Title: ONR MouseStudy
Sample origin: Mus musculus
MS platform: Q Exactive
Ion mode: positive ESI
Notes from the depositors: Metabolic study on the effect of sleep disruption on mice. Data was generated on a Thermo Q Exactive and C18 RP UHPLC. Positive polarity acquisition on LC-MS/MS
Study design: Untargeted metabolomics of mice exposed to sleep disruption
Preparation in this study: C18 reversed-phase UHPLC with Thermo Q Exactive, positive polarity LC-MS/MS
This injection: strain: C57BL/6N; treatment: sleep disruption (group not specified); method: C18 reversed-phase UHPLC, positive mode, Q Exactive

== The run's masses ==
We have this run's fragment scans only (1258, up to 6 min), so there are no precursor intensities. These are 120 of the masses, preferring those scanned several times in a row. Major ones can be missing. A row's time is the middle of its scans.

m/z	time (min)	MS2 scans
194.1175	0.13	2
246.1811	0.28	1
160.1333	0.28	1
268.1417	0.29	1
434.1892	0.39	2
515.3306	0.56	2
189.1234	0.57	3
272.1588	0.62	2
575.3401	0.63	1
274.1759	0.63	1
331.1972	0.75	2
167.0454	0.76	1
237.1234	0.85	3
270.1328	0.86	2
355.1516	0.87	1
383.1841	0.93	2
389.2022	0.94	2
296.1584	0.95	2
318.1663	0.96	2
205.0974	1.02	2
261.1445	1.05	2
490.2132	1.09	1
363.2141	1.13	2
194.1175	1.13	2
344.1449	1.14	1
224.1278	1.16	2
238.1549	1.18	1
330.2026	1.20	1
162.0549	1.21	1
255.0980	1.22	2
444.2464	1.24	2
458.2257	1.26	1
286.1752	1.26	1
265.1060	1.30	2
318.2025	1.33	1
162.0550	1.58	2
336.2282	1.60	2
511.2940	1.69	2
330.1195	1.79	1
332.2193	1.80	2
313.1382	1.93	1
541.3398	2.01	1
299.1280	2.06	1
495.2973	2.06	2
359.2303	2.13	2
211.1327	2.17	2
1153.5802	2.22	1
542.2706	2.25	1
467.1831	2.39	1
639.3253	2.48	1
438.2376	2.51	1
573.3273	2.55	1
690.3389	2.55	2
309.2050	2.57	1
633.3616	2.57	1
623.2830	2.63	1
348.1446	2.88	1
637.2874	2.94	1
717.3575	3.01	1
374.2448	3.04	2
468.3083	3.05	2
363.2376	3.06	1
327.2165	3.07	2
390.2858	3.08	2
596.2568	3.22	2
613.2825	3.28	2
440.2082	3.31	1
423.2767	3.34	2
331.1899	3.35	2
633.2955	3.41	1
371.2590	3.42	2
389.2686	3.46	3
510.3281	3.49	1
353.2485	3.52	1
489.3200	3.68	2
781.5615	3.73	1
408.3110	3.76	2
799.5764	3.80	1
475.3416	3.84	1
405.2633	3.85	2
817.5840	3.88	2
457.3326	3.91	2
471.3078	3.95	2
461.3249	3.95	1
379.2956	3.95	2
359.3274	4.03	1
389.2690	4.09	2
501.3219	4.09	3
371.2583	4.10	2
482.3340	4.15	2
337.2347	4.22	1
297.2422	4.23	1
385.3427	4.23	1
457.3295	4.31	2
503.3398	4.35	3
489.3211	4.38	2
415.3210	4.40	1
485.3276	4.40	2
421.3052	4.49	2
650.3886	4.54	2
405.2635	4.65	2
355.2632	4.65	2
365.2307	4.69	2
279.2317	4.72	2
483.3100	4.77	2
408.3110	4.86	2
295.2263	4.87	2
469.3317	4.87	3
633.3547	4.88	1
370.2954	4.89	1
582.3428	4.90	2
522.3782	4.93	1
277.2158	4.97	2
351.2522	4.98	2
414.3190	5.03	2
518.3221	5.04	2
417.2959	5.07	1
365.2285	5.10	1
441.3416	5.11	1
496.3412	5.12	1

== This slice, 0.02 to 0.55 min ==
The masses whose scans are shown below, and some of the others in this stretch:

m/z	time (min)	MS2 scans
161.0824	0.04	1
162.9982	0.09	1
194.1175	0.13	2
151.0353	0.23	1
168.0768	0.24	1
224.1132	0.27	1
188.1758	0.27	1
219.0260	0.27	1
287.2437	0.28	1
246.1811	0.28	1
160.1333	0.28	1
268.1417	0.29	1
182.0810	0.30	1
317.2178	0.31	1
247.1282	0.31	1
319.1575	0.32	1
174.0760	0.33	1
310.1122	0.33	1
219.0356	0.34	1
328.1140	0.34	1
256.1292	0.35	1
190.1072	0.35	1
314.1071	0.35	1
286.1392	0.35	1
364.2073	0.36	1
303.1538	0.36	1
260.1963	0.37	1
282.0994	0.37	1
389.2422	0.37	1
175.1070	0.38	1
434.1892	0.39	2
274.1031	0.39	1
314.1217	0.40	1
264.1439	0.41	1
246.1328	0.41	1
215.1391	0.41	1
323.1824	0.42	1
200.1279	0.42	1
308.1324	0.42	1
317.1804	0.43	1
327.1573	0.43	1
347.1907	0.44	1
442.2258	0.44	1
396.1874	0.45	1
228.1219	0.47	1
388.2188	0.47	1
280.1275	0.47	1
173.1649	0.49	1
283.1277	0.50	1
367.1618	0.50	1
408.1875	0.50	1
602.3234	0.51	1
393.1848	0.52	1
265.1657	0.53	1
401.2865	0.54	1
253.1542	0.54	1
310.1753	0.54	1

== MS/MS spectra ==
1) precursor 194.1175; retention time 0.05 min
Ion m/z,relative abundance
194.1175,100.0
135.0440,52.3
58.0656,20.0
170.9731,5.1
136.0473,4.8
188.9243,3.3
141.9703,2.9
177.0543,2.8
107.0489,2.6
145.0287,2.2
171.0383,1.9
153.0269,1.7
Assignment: Composition C11H16NO2+; not identified further. A better scan would help confirm this.
Peak formulas, by exact mass:
- 58.0656 C3H8N+ (loss of C8H8O2)
- 107.0489 C7H7O+ (loss of C4H9NO)
- 135.0440 C8H7O2+ (loss of C3H9N)
- 194.1175 C11H16NO2+ precursor

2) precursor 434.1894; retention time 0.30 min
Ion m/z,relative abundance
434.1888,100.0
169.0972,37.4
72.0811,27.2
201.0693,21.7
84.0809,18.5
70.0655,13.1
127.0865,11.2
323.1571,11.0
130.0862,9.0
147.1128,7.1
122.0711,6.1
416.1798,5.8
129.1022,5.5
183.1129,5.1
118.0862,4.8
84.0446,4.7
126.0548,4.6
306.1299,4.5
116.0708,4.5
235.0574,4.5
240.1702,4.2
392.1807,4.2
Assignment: Ion C17H32N5O4S2+, likely [M+H]+ of C17H31N5O4S2; structure open. A better scan would help confirm this.
Peak formulas, by exact mass:
- 70.0655 C4H8N+
- 72.0811 C4H10N+
- 84.0446 C4H6NO+
- 84.0809 C5H10N+
- 116.0708 C5H10NO2+
- 118.0862 C5H12NO2+
- 122.0711 C6H8N3+
- 126.0548 C6H8NO2+
- 127.0865 C6H11N2O+
- 129.1022 C6H13N2O+
- 130.0862 C6H12NO2+
- 147.1128 C6H15N2O2+
- 169.0972 C8H13N2O2+
- 183.1129 C9H15N2O2+
- 240.1702 C12H22N3O2+ (loss of C5H10N2O2S2)
- 306.1299 C12H24N3O2S2+ (loss of C5H8N2O2)
- 323.1571 C12H27N4O2S2+ (loss of C5H5NO2)
- 416.1798 C17H30N5O3S2+ (loss of H2O)
- 434.1888 C17H32N5O4S2+ precursor

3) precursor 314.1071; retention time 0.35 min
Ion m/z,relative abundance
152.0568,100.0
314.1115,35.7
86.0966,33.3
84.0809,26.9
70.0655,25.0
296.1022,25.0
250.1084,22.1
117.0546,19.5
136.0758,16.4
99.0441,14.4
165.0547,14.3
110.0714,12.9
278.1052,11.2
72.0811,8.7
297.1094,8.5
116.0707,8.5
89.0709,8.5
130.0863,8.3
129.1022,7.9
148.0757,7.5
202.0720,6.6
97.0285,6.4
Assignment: Ion formula probably C10H20NO10+. This ion alone may not settle the call.

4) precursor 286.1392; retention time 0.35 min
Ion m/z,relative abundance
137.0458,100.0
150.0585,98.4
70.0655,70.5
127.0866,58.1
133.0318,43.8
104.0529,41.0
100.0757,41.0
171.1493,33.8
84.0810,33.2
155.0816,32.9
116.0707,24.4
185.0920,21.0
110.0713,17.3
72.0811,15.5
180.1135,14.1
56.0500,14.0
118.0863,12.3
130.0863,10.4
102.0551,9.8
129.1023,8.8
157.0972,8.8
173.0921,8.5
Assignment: Composition C12H20N3O5+; not identified further. Likely class: Carboxylic acids and derivatives. A better scan would help confirm this.
Peak formulas, by exact mass:
- 56.0500 C3H6N+
- 70.0655 C4H8N+
- 72.0811 C4H10N+
- 84.0810 C5H10N+
- 100.0757 C5H10NO+ (loss of C7H10N2O4)
- 102.0551 C4H8NO2+ (loss of C8H12N2O3)
- 110.0713 C5H8N3+ (loss of C7H12O5)
- 116.0707 C5H10NO2+ (loss of C7H10N2O3)
- 118.0863 C5H12NO2+ (loss of C7H8N2O3)
- 127.0866 C6H11N2O+ (loss of C6H9NO4)
- 129.1023 C6H13N2O+ (loss of C6H7NO4)
- 130.0863 C6H12NO2+ (loss of C6H8N2O3)
- 155.0816 C7H11N2O2+ (loss of C5H9NO3)
- 157.0972 C7H13N2O2+ (loss of C5H7NO3)
- 171.1493 C9H19N2O+ (loss of C3HNO4)
- 173.0921 C7H13N2O3+ (loss of C5H7NO2)
- 180.1135 C9H14N3O+ (loss of C3H6O4)
- 185.0920 C8H13N2O3+ (loss of C4H7NO2)

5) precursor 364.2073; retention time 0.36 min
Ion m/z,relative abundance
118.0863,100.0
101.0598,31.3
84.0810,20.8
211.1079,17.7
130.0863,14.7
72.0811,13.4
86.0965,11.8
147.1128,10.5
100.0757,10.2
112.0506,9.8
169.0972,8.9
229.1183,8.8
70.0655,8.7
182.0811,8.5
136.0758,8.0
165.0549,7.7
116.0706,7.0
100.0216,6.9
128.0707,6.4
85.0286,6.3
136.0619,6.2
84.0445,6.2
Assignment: Tentative formulas, best first: C15H30N3O7+, score 0.14. Fragments with one fitting formula: 147.1128 C6H15N2O2+, 118.0863 C5H12NO2+, 116.0706 C5H10NO2+, 86.0965 C5H12N+, 85.0286 C4H5O2+, 84.0810 C5H10N+, 84.0445 C4H6NO+, 72.0811 C4H10N+, 70.0655 C4H8N+.

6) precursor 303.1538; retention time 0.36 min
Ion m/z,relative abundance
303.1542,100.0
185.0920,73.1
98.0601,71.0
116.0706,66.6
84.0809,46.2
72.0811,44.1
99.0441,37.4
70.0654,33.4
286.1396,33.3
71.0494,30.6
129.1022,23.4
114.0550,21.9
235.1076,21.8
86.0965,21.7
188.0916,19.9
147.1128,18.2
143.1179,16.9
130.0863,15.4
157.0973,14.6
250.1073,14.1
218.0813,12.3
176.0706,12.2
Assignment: Tentative formulas, best first: C13H23N2O6+, score 0.73. The first would be C13H22N2O6 as [M+H]+. Under C13H23N2O6+: assigned product ions: 250.1073 C13H16NO4+, 235.1076 C12H15N2O3+, 218.0813 C12H12NO3+, 188.0916 C8H14NO4+, 185.0920 C8H13N2O3+, 176.0706 C10H10NO2+, 157.0973 C7H13N2O2+, 147.1128 C6H15N2O2+, 143.1179 C7H15N2O+, 130.0863 C6H12NO2+, 129.1022 C6H13N2O+, 116.0706 C5H10NO2+, 114.0550 C5H8NO2+, 99.0441 C5H7O2+, 98.0601 C5H8NO+, 86.0965 C5H12N+, 84.0809 C5H10N+, 72.0811 C4H10N+, 71.0494 C4H7O+, 70.0654 C4H8N+. Precursor loses C6H10O4 to 157.0973.

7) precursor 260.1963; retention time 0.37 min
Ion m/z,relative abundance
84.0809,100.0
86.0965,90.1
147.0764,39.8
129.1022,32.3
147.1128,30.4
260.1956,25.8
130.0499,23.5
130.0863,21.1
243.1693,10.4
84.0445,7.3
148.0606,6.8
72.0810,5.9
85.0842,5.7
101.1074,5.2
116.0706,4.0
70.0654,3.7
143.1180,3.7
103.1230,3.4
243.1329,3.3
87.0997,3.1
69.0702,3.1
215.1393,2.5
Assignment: Ion C12H26N3O3+, likely [M+H]+ of C12H25N3O3; structure open. Likely class: Carboxylic acids and derivatives.
Peak formulas, by exact mass:
- 72.0810 C4H10N+ (loss of C8H16N2O3)
- 84.0445 C4H6NO+ (loss of C8H20N2O2)
- 84.0809 C5H10N+ (loss of C7H16N2O3)
- 86.0965 C5H12N+ (loss of C7H14N2O3)
- 101.1074 C5H13N2+ (loss of C7H13NO3)
- 116.0706 C5H10NO2+ (loss of C7H16N2O)
- 129.1022 C6H13N2O+ (loss of C6H13NO2)
- 130.0499 C5H8NO3+ (loss of C7H18N2)
- 130.0863 C6H12NO2+ (loss of C6H14N2O)
- 147.0764 C5H11N2O3+ (loss of C7H15N)
- 147.1128 C6H15N2O2+ (loss of C6H11NO)
- 243.1693 C12H23N2O3+ (loss of NH3)
- 260.1956 C12H26N3O3+ precursor
Ranked candidates for C12H25N3O3 [M+H]+:
- Lysyl-Isoleucine, CCC(C)C(NC(=O)C(N)CCCCN)C(=O)O 0.09
- isoleucyl-lysine, CCC(C)C(N)C(=O)NC(CCCCN)C(=O)O 0.05
- H-Lys-Leu-OH, CC(C)CC(NC(=O)C(N)CCCCN)C(=O)O 0.05
- 6-amino-2-(2-aminohexanoylamino)hexanoic acid, CCCCC(N)C(=O)NC(CCCCN)C(=O)O 0.03
- none of these 0.78

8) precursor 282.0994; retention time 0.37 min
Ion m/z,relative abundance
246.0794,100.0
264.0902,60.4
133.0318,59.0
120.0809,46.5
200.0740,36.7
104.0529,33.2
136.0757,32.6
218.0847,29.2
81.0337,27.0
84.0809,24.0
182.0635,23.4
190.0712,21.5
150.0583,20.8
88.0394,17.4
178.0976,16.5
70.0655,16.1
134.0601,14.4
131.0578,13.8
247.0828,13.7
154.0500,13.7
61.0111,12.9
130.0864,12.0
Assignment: Ion C10H20NO6S+, likely [M+H]+ of C10H19NO6S; structure open.
Peak formulas, by exact mass:
- 61.0111 C2H5S+
- 70.0655 C4H8N+
- 81.0337 C5H5O+
- 84.0809 C5H10N+ (loss of C5H10O6S)
- 88.0394 C3H6NO2+ (loss of C7H14O4S)
- 104.0529 C4H10NS+ (loss of C6H10O6)
- 120.0809 C8H10N+
- 130.0864 C6H12NO2+ (loss of C4H8O4S)
- 133.0318 C5H9O2S+ (loss of C5H11NO4)
- 134.0601 C8H8NO+
- 136.0757 C8H10NO+
- 150.0583 C5H12NO2S+ (loss of C5H8O4)
- 154.0500 C7H8NO3+
- 182.0635 C9H12NOS+
- 190.0712 C7H12NO5+ (loss of C3H8OS)
- 200.0740 C9H14NO2S+
- 218.0847 C9H16NO3S+ (loss of CH2O2 + H2O)
- 246.0794 C10H16NO4S+ (loss of 2 H2O)
- 264.0902 C10H18NO5S+ (loss of H2O)
Ranked candidates for C10H19NO6S [M+H]+:
- CSCCC(NCC(=O)C(O)C(O)CO)C(=O)O 0.12
- none of these 0.88

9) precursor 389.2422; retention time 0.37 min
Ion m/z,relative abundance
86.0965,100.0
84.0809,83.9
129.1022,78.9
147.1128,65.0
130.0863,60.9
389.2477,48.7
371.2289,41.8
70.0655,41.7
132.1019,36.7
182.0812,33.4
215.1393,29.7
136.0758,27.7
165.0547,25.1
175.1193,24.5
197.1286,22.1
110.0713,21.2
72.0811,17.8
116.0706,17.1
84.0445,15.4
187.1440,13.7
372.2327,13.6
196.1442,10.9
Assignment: Tentative formulas, best first: C22H33N2O4+, score 0.57. The first would be C22H32N2O4 as [M+H]+. Under C22H33N2O4+: peaks explained: 215.1393 C10H19N2O3+, 197.1286 C10H17N2O2+, 187.1440 C9H19N2O2+, 182.0812 C9H12NO3+, 165.0547 C9H9O3+, 147.1128 C6H15N2O2+, 136.0758 C8H10NO+, 132.1019 C6H14NO2+, 130.0863 C6H12NO2+, 129.1022 C6H13N2O+, 116.0706 C5H10NO2+, 86.0965 C5H12N+, 84.0809 C5H10N+, 84.0445 C4H6NO+, 72.0811 C4H10N+, 70.0655 C4H8N+.

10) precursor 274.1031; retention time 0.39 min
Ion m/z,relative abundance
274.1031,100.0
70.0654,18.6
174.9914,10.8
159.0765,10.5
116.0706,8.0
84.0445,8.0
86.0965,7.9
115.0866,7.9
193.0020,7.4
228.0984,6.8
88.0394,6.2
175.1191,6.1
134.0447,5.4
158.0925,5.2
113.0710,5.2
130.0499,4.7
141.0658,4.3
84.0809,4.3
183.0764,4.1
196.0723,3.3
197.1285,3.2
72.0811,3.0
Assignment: Ion formula probably C10H16N3O6+.
Peak formulas, by exact mass:
- 70.0654 C4H8N+
- 72.0811 C4H10N+
- 84.0445 C4H6NO+ (loss of C6H10N2O5)
- 84.0809 C5H10N+ (loss of C5H6N2O6)
- 86.0965 C5H12N+ (loss of C5H4N2O6)
- 88.0394 C3H6NO2+ (loss of C7H10N2O4)
- 113.0710 C5H9N2O+ (loss of C5H7NO5)
- 115.0866 C5H11N2O+ (loss of C5H5NO5)
- 116.0706 C5H10NO2+ (loss of C5H6N2O4)
- 130.0499 C5H8NO3+ (loss of C5H8N2O3)
- 134.0447 C4H8NO4+ (loss of C6H8N2O2)
- 141.0658 C6H9N2O2+ (loss of C4H7NO4)
- 158.0925 C6H12N3O2+ (loss of C4H4O4)
- 159.0765 C6H11N2O3+ (loss of C4H5NO3)
- 183.0764 C8H11N2O3+ (loss of C2H5NO3)
- 196.0723 C8H10N3O3+ (loss of C2H6O3)
- 228.0984 C9H14N3O4+ (loss of CH2O2)
- 274.1031 C10H16N3O6+ precursor

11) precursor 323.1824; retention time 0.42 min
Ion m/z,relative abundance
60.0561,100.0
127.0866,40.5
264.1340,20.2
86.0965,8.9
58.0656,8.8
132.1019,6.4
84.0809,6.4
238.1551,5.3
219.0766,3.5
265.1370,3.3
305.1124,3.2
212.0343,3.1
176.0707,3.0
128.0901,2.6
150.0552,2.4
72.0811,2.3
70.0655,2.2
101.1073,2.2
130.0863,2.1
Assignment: Ion formula probably C14H23N6O3+.
Peak formulas, by exact mass:
- 58.0656 C3H8N+
- 84.0809 C5H10N+
- 86.0965 C5H12N+
- 127.0866 C6H11N2O+ (loss of C8H12N4O2)
- 132.1019 C6H14NO2+ (loss of C8H9N5O)
- 238.1551 C12H20N3O2+ (loss of C2H3N3O)
- 264.1340 C13H18N3O3+ (loss of CH5N3)

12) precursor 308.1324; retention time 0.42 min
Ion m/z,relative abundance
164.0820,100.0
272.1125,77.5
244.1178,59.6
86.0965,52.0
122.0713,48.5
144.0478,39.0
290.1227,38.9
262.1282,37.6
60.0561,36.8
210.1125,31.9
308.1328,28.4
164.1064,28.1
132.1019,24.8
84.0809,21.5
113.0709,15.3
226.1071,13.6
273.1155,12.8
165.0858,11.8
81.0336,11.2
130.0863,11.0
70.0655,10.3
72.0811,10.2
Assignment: Ion C12H22NO8+, likely [M+H]+ of C12H21NO8; structure open. A better scan would help confirm this.
Peak formulas, by exact mass:
- 70.0655 C4H8N+
- 72.0811 C4H10N+
- 81.0336 C5H5O+
- 84.0809 C5H10N+
- 86.0965 C5H12N+
- 130.0863 C6H12NO2+ (loss of C6H10O6)
- 132.1019 C6H14NO2+ (loss of C6H8O6)
- 164.1064 C10H14NO+
- 210.1125 C11H16NO3+
- 226.1071 C11H16NO4+
- 244.1178 C11H18NO5+ (loss of CH2O2 + H2O)
- 262.1282 C11H20NO6+ (loss of CH2O2)
- 272.1125 C12H18NO6+ (loss of 2 H2O)
- 290.1227 C12H20NO7+ (loss of H2O)
- 308.1328 C12H22NO8+ precursor
Ranked candidates for C12H21NO8 [M+H]+:
- CC(C)CC(NC(=O)C1OC(O)C(O)C(O)C1O)C(=O)O (in silico) 0.10
- none of these 0.90

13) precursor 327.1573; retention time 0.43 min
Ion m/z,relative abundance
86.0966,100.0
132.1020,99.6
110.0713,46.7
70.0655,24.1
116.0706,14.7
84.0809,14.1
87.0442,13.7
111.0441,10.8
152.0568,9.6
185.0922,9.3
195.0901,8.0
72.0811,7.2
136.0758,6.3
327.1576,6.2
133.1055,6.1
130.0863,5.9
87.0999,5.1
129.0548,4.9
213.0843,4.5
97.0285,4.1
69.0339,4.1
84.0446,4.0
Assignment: Fragments with one fitting formula: 116.0706 C5H10NO2+, 87.0442 C4H7O2+, 86.0966 C5H12N+, 84.0809 C5H10N+, 72.0811 C4H10N+, 70.0655 C4H8N+.

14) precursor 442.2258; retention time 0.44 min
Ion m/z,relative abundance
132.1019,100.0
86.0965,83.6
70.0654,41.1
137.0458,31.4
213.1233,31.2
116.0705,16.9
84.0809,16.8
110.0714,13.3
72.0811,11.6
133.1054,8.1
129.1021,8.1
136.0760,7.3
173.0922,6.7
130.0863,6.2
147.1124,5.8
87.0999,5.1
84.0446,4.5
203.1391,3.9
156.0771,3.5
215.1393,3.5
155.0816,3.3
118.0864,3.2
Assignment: Fragments with one fitting formula: 147.1124 C6H15N2O2+, 136.0760 C8H10NO+, 116.0705 C5H10NO2+, 86.0965 C5H12N+, 84.0809 C5H10N+, 72.0811 C4H10N+, 70.0654 C4H8N+.

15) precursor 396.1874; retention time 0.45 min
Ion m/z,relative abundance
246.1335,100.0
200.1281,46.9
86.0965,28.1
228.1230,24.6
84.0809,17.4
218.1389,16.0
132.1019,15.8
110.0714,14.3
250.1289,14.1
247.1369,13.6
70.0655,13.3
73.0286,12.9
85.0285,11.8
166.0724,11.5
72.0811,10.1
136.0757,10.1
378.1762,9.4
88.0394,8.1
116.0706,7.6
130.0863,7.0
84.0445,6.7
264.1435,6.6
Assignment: Ion C16H30NO10+, likely [M+H]+ of C16H29NO10; structure open.
Peak formulas, by exact mass:
- 70.0655 C4H8N+
- 72.0811 C4H10N+
- 73.0286 C3H5O2+
- 84.0445 C4H6NO+
- 84.0809 C5H10N+
- 85.0285 C4H5O2+
- 86.0965 C5H12N+
- 88.0394 C3H6NO2+
- 116.0706 C5H10NO2+
- 130.0863 C6H12NO2+
- 132.1019 C6H14NO2+
- 136.0757 C8H10NO+
- 200.1281 C10H18NO3+ (loss of C6H12O7)
- 218.1389 C10H20NO4+ (loss of C6H10O6)
- 228.1230 C11H18NO4+ (loss of C5H12O6)
- 246.1335 C11H20NO5+ (loss of C5H10O5)
- 250.1289 C10H20NO6+ (loss of C6H10O4)
- 264.1435 C11H22NO6+ (loss of C5H8O4)
- 378.1762 C16H28NO9+ (loss of H2O)

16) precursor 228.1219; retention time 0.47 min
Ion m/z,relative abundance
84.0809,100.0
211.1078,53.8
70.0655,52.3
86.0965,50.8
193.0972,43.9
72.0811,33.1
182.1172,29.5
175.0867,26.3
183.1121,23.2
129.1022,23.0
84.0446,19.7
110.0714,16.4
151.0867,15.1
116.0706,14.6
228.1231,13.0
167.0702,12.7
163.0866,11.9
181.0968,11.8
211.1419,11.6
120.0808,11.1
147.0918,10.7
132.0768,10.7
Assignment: Ion C11H18NO4+, likely [M+H]+ of C11H17NO4; structure open.
Peak formulas, by exact mass:
- 70.0655 C4H8N+ (loss of C7H10O4)
- 72.0811 C4H10N+ (loss of C7H8O4)
- 84.0446 C4H6NO+ (loss of C7H12O3)
- 84.0809 C5H10N+ (loss of C6H8O4)
- 86.0965 C5H12N+ (loss of C6H6O4)
- 116.0706 C5H10NO2+ (loss of C6H8O2)
- 120.0808 C8H10N+ (loss of C3H8O4)
- 167.0702 C9H11O3+ (loss of C2H7NO)
- 182.1172 C10H16NO2+ (loss of CH2O2)
- 228.1231 C11H18NO4+ precursor

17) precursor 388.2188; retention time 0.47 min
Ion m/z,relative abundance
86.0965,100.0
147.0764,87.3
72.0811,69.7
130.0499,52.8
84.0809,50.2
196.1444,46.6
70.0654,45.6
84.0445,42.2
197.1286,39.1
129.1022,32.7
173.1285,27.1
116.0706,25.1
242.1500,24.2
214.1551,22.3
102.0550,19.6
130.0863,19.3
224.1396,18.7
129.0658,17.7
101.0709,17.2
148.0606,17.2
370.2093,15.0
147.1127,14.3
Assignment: Tentatively Gln-Leu-Gln, CC(C)CC(NC(=O)C(N)CCC(N)=O)C(=O)NC(CCC(N)=O)C(=O)O or a related isomer (C16H29N5O6, [M+H]+). Likely class: Polypeptides.
Peak formulas, by exact mass:
- 70.0654 C4H8N+
- 72.0811 C4H10N+
- 84.0445 C4H6NO+
- 84.0809 C5H10N+
- 86.0965 C5H12N+
- 101.0709 C4H9N2O+
- 102.0550 C4H8NO2+
- 116.0706 C5H10NO2+
- 129.0658 C5H9N2O2+
- 129.1022 C6H13N2O+
- 130.0499 C5H8NO3+
- 130.0863 C6H12NO2+
- 147.0764 C5H11N2O3+
- 147.1127 C6H15N2O2+
- 148.0606 C5H10NO4+
- 173.1285 C8H17N2O2+
- 196.1444 C10H18N3O+ (loss of C6H12N2O5)
- 197.1286 C10H17N2O2+ (loss of C6H13N3O4)
- 214.1551 C10H20N3O2+ (loss of C6H10N2O4)
- 224.1396 C11H18N3O2+ (loss of C5H12N2O4)
- 242.1500 C11H20N3O3+ (loss of C5H10N2O3)
- 370.2093 C16H28N5O5+ (loss of H2O)
Ranked candidates for C16H29N5O6 [M+H]+:
- Gln-Leu-Gln, CC(C)CC(NC(=O)C(N)CCC(N)=O)C(=O)NC(CCC(N)=O)C(=O)O 0.39
- Gln-Ile-Gln, CCC(C)C(NC(=O)C(N)CCC(N)=O)C(=O)NC(CCC(N)=O)C(=O)O 0.06
- none of these 0.55

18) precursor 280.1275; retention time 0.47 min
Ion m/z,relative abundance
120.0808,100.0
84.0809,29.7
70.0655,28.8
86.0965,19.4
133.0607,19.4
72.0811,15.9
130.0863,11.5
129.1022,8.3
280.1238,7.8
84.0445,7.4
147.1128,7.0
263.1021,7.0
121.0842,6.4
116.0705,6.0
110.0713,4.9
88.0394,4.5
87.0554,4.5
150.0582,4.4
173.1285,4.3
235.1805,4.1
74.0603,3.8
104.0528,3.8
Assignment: Tentatively Phe-Asn, NC(=O)CC(NC(=O)C(N)Cc1ccccc1)C(=O)O or a related isomer (C13H17N3O4, [M+H]+). Likely class: Carboxylic acids and derivatives.
Peak formulas, by exact mass:
- 70.0655 C4H8N+
- 72.0811 C4H10N+
- 84.0445 C4H6NO+ (loss of C9H12N2O3)
- 84.0809 C5H10N+ (loss of C8H8N2O4)
- 86.0965 C5H12N+ (loss of C8H6N2O4)
- 87.0554 C3H7N2O+ (loss of C10H11NO3)
- 88.0394 C3H6NO2+ (loss of C10H12N2O2)
- 110.0713 C5H8N3+ (loss of C8H10O4)
- 116.0705 C5H10NO2+ (loss of C8H8N2O2)
- 120.0808 C8H10N+ (loss of C5H8N2O4)
- 129.1022 C6H13N2O+ (loss of C7H5NO3)
- 130.0863 C6H12NO2+ (loss of C7H6N2O2)
- 133.0607 C4H9N2O3+ (loss of C9H9NO)
- 263.1021 C13H15N2O4+ (loss of NH3)

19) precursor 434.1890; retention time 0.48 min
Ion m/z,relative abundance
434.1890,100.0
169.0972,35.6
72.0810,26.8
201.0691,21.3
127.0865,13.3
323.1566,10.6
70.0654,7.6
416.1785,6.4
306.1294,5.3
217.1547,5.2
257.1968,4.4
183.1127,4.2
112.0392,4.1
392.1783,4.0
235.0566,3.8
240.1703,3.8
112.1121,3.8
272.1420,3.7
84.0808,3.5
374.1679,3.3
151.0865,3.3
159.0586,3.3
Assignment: Ion C17H32N5O4S2+, likely [M+H]+ of C17H31N5O4S2; structure open. Likely class: Carboxylic acids and derivatives.
Peak formulas, by exact mass:
- 70.0654 C4H8N+
- 72.0810 C4H10N+
- 84.0808 C5H10N+
- 112.0392 C5H6NO2+
- 112.1121 C7H14N+
- 127.0865 C6H11N2O+
- 151.0865 C8H11N2O+
- 159.0586 C6H11N2OS+
- 169.0972 C8H13N2O2+
- 183.1127 C9H15N2O2+
- 217.1547 C10H21N2O3+
- 240.1703 C12H22N3O2+ (loss of C5H10N2O2S2)
- 257.1968 C12H25N4O2+ (loss of C5H7NO2S2)
- 272.1420 C12H22N3O2S+ (loss of C5H10N2O2S)
- 306.1294 C12H24N3O2S2+ (loss of C5H8N2O2)
- 323.1566 C12H27N4O2S2+ (loss of C5H5NO2)
- 374.1679 C15H28N5O2S2+ (loss of C2H4O2)
- 392.1783 C15H30N5O3S2+ (loss of C2H2O)
- 416.1785 C17H30N5O3S2+ (loss of H2O)
- 434.1890 C17H32N5O4S2+ precursor

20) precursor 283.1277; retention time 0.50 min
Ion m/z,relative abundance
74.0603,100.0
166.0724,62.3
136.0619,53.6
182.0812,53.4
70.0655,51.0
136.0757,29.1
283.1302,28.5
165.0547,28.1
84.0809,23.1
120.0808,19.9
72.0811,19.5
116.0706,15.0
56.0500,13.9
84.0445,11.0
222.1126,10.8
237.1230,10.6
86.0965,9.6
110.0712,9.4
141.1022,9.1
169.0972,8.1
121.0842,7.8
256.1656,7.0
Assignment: Likely Thr-Tyr, CC(O)C(N)C(=O)NC(Cc1ccc(O)cc1)C(=O)O or a close isomer (C13H18N2O5, [M+H]+). Likely class: Carboxylic acids and derivatives.
Peak formulas, by exact mass:
- 56.0500 C3H6N+
- 70.0655 C4H8N+
- 72.0811 C4H10N+
- 74.0603 C3H8NO+
- 84.0445 C4H6NO+ (loss of C9H13NO4)
- 84.0809 C5H10N+ (loss of C8H9NO5)
- 86.0965 C5H12N+ (loss of C8H7NO5)
- 116.0706 C5H10NO2+ (loss of C8H9NO3)
- 120.0808 C8H10N+ (loss of C5H9NO5)
- 136.0757 C8H10NO+ (loss of C5H9NO4)
- 141.1022 C7H13N2O+ (loss of C6H6O4)
- 165.0547 C9H9O3+ (loss of C4H10N2O2)
- 169.0972 C8H13N2O2+ (loss of C5H6O3)
- 182.0812 C9H12NO3+ (loss of C4H7NO2)
- 222.1126 C12H16NO3+ (loss of CH3NO2)
- 237.1230 C12H17N2O3+ (loss of CH2O2)
- 283.1302 C13H19N2O5+ precursor

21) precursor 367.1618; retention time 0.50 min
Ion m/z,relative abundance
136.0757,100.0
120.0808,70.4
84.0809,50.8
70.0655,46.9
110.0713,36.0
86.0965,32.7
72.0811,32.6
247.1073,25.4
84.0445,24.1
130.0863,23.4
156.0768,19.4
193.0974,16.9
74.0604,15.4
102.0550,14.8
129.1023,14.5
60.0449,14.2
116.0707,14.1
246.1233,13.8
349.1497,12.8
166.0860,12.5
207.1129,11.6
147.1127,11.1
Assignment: Ion C16H23N4O6+, likely [M+H]+ of C16H22N4O6; structure open. Likely class: Polypeptides.
Peak formulas, by exact mass:
- 60.0449 C2H6NO+
- 70.0655 C4H8N+
- 72.0811 C4H10N+
- 74.0604 C3H8NO+
- 84.0445 C4H6NO+
- 84.0809 C5H10N+
- 86.0965 C5H12N+
- 102.0550 C4H8NO2+
- 110.0713 C5H8N3+
- 116.0707 C5H10NO2+
- 120.0808 C8H10N+
- 129.1023 C6H13N2O+
- 130.0863 C6H12NO2+
- 136.0757 C8H10NO+
- 147.1127 C6H15N2O2+
- 156.0768 C6H10N3O2+
- 166.0860 C9H12NO2+
- 193.0974 C10H13N2O2+ (loss of C6H10N2O4)
- 207.1129 C11H15N2O2+ (loss of C5H8N2O4)
- 246.1233 C13H16N3O2+ (loss of C3H7NO4)
- 247.1073 C13H15N2O3+ (loss of C3H8N2O3)
- 349.1497 C16H21N4O5+ (loss of H2O)
Ranked candidates for C16H22N4O6 [M+H]+:
- Phe-Ser-Asn, NC(=O)CC(NC(=O)C(CO)NC(=O)C(N)Cc1ccccc1)C(=O)O 0.06
- Ser-Phe-Asn, NC(=O)CC(NC(=O)C(Cc1ccccc1)NC(=O)C(N)CO)C(=O)O 0.04
- Asn-Phe-Ser, NC(=O)CC(N)C(=O)NC(Cc1ccccc1)C(=O)NC(CO)C(=O)O 0.03
- none of these 0.87

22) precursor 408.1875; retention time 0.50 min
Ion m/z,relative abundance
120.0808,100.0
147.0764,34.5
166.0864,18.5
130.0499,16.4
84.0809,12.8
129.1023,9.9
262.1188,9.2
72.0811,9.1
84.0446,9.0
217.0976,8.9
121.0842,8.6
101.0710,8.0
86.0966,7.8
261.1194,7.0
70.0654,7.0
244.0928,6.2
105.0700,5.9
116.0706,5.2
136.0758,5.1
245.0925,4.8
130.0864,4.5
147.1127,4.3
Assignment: Likely Phe-Asn-Gln, NC(=O)CCC(NC(=O)C(CC(N)=O)NC(=O)C(N)Cc1ccccc1)C(=O)O or a close isomer (C18H25N5O6, [M+H]+). Likely class: Polypeptides.
Peak formulas, by exact mass:
- 70.0654 C4H8N+
- 72.0811 C4H10N+
- 84.0446 C4H6NO+
- 84.0809 C5H10N+
- 86.0966 C5H12N+
- 101.0710 C4H9N2O+
- 105.0700 C8H9+
- 116.0706 C5H10NO2+
- 120.0808 C8H10N+
- 129.1023 C6H13N2O+
- 130.0499 C5H8NO3+
- 130.0864 C6H12NO2+
- 136.0758 C8H10NO+
- 147.0764 C5H11N2O3+
- 147.1127 C6H15N2O2+
- 166.0864 C9H12NO2+
- 217.0976 C12H13N2O2+ (loss of C6H13N3O4)
- 244.0928 C9H14N3O5+ (loss of C9H12N2O)
- 245.0925 C13H13N2O3+ (loss of C5H13N3O3)
- 261.1194 C9H17N4O5+ (loss of C9H9NO)
- 262.1188 C13H16N3O3+ (loss of C5H10N2O3)

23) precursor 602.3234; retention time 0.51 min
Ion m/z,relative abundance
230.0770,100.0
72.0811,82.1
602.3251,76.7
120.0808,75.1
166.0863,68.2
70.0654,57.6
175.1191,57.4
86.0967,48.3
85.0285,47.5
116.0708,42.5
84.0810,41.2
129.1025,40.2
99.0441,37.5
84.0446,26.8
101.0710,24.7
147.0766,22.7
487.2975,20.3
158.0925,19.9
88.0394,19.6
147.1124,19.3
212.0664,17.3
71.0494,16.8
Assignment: Fragments with one fitting formula: 147.1124 C6H15N2O2+, 147.0766 C5H11N2O3+, 120.0808 C8H10N+, 116.0708 C5H10NO2+, 101.0710 C4H9N2O+, 88.0394 C3H6NO2+, 86.0967 C5H12N+, 85.0285 C4H5O2+, 84.0810 C5H10N+, 84.0446 C4H6NO+, 72.0811 C4H10N+, 70.0654 C4H8N+.

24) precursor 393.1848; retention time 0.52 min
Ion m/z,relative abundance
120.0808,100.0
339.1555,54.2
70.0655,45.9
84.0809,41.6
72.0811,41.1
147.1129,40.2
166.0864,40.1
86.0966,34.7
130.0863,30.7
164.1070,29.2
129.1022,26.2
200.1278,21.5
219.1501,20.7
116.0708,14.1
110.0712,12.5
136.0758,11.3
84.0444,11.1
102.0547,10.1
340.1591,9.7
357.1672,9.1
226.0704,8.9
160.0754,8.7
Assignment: Ion formula probably C16H29N2O9+. A better scan would help confirm this.
Peak formulas, by exact mass:
- 70.0655 C4H8N+
- 72.0811 C4H10N+
- 84.0444 C4H6NO+
- 84.0809 C5H10N+
- 86.0966 C5H12N+
- 102.0547 C4H8NO2+
- 116.0708 C5H10NO2+
- 120.0808 C8H10N+
- 129.1022 C6H13N2O+
- 130.0863 C6H12NO2+
- 136.0758 C8H10NO+
- 147.1129 C6H15N2O2+
- 160.0754 C10H10NO+
- 164.1070 C10H14NO+
- 166.0864 C9H12NO2+
- 200.1278 C10H18NO3+ (loss of C6H11NO6)
- 219.1501 C13H19N2O+
- 339.1555 C16H23N2O6+ (loss of 3 H2O)
- 357.1672 C16H25N2O7+ (loss of 2 H2O)

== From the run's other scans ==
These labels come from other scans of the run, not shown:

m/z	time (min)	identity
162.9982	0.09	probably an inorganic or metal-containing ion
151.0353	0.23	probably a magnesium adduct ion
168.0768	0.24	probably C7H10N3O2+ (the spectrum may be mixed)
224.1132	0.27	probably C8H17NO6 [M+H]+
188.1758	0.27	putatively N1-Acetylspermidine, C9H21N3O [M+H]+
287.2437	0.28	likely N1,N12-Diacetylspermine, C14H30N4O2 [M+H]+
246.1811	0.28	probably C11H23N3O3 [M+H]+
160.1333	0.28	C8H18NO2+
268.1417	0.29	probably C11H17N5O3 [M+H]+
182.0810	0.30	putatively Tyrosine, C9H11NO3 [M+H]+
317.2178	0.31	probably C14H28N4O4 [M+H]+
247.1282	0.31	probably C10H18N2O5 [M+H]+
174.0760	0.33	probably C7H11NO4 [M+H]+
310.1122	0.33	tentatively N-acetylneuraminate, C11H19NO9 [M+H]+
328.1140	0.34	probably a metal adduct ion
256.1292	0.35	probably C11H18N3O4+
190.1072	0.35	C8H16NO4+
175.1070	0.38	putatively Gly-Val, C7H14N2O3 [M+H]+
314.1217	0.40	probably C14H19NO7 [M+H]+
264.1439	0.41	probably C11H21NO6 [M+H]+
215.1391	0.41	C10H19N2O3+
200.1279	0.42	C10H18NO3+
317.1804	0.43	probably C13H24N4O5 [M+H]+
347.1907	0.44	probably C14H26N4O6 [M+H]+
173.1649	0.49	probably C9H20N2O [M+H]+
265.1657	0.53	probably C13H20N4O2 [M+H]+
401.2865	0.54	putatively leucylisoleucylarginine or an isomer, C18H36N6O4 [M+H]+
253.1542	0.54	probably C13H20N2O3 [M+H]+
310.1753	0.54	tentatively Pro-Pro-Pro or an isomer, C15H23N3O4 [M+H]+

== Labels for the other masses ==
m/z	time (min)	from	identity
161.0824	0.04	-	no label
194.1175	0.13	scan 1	probably C11H16NO2+
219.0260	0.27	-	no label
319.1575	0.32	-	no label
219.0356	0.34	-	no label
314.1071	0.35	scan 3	tentatively C10H20NO10+
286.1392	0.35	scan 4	probably C12H20N3O5+
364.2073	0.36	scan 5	no label
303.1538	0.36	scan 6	no label
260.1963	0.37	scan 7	probably C12H25N3O3 [M+H]+
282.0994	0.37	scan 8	probably C10H19NO6S [M+H]+
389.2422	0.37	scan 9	no label
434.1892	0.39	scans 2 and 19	probably C17H31N5O4S2 [M+H]+
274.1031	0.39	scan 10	tentatively C10H16N3O6+
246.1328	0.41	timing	probably [M+H-H2O]+ of the molecule that gives 264.1439 (C11H21NO6)
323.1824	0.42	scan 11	tentatively C14H23N6O3+
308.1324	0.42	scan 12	probably C12H21NO8 [M+H]+
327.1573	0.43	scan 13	no label
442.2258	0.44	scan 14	no label
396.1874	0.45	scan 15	probably C16H29NO10 [M+H]+
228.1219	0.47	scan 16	probably C11H17NO4 [M+H]+
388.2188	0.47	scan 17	tentatively Gln-Leu-Gln or an isomer, C16H29N5O6 [M+H]+
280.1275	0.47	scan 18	tentatively Phe-Asn or an isomer, C13H17N3O4 [M+H]+
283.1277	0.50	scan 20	likely Thr-Tyr or an isomer, C13H18N2O5 [M+H]+
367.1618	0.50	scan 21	probably C16H22N4O6 [M+H]+
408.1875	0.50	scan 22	likely Phe-Asn-Gln or an isomer, C18H25N5O6 [M+H]+
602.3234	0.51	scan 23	no label
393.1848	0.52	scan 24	tentatively C16H29N2O9+

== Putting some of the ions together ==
- At 0.41 min, 2 masses probably come from one molecule, C11H21NO6: 264.1439 [M+H]+ and 246.1328 [M+H-H2O]+.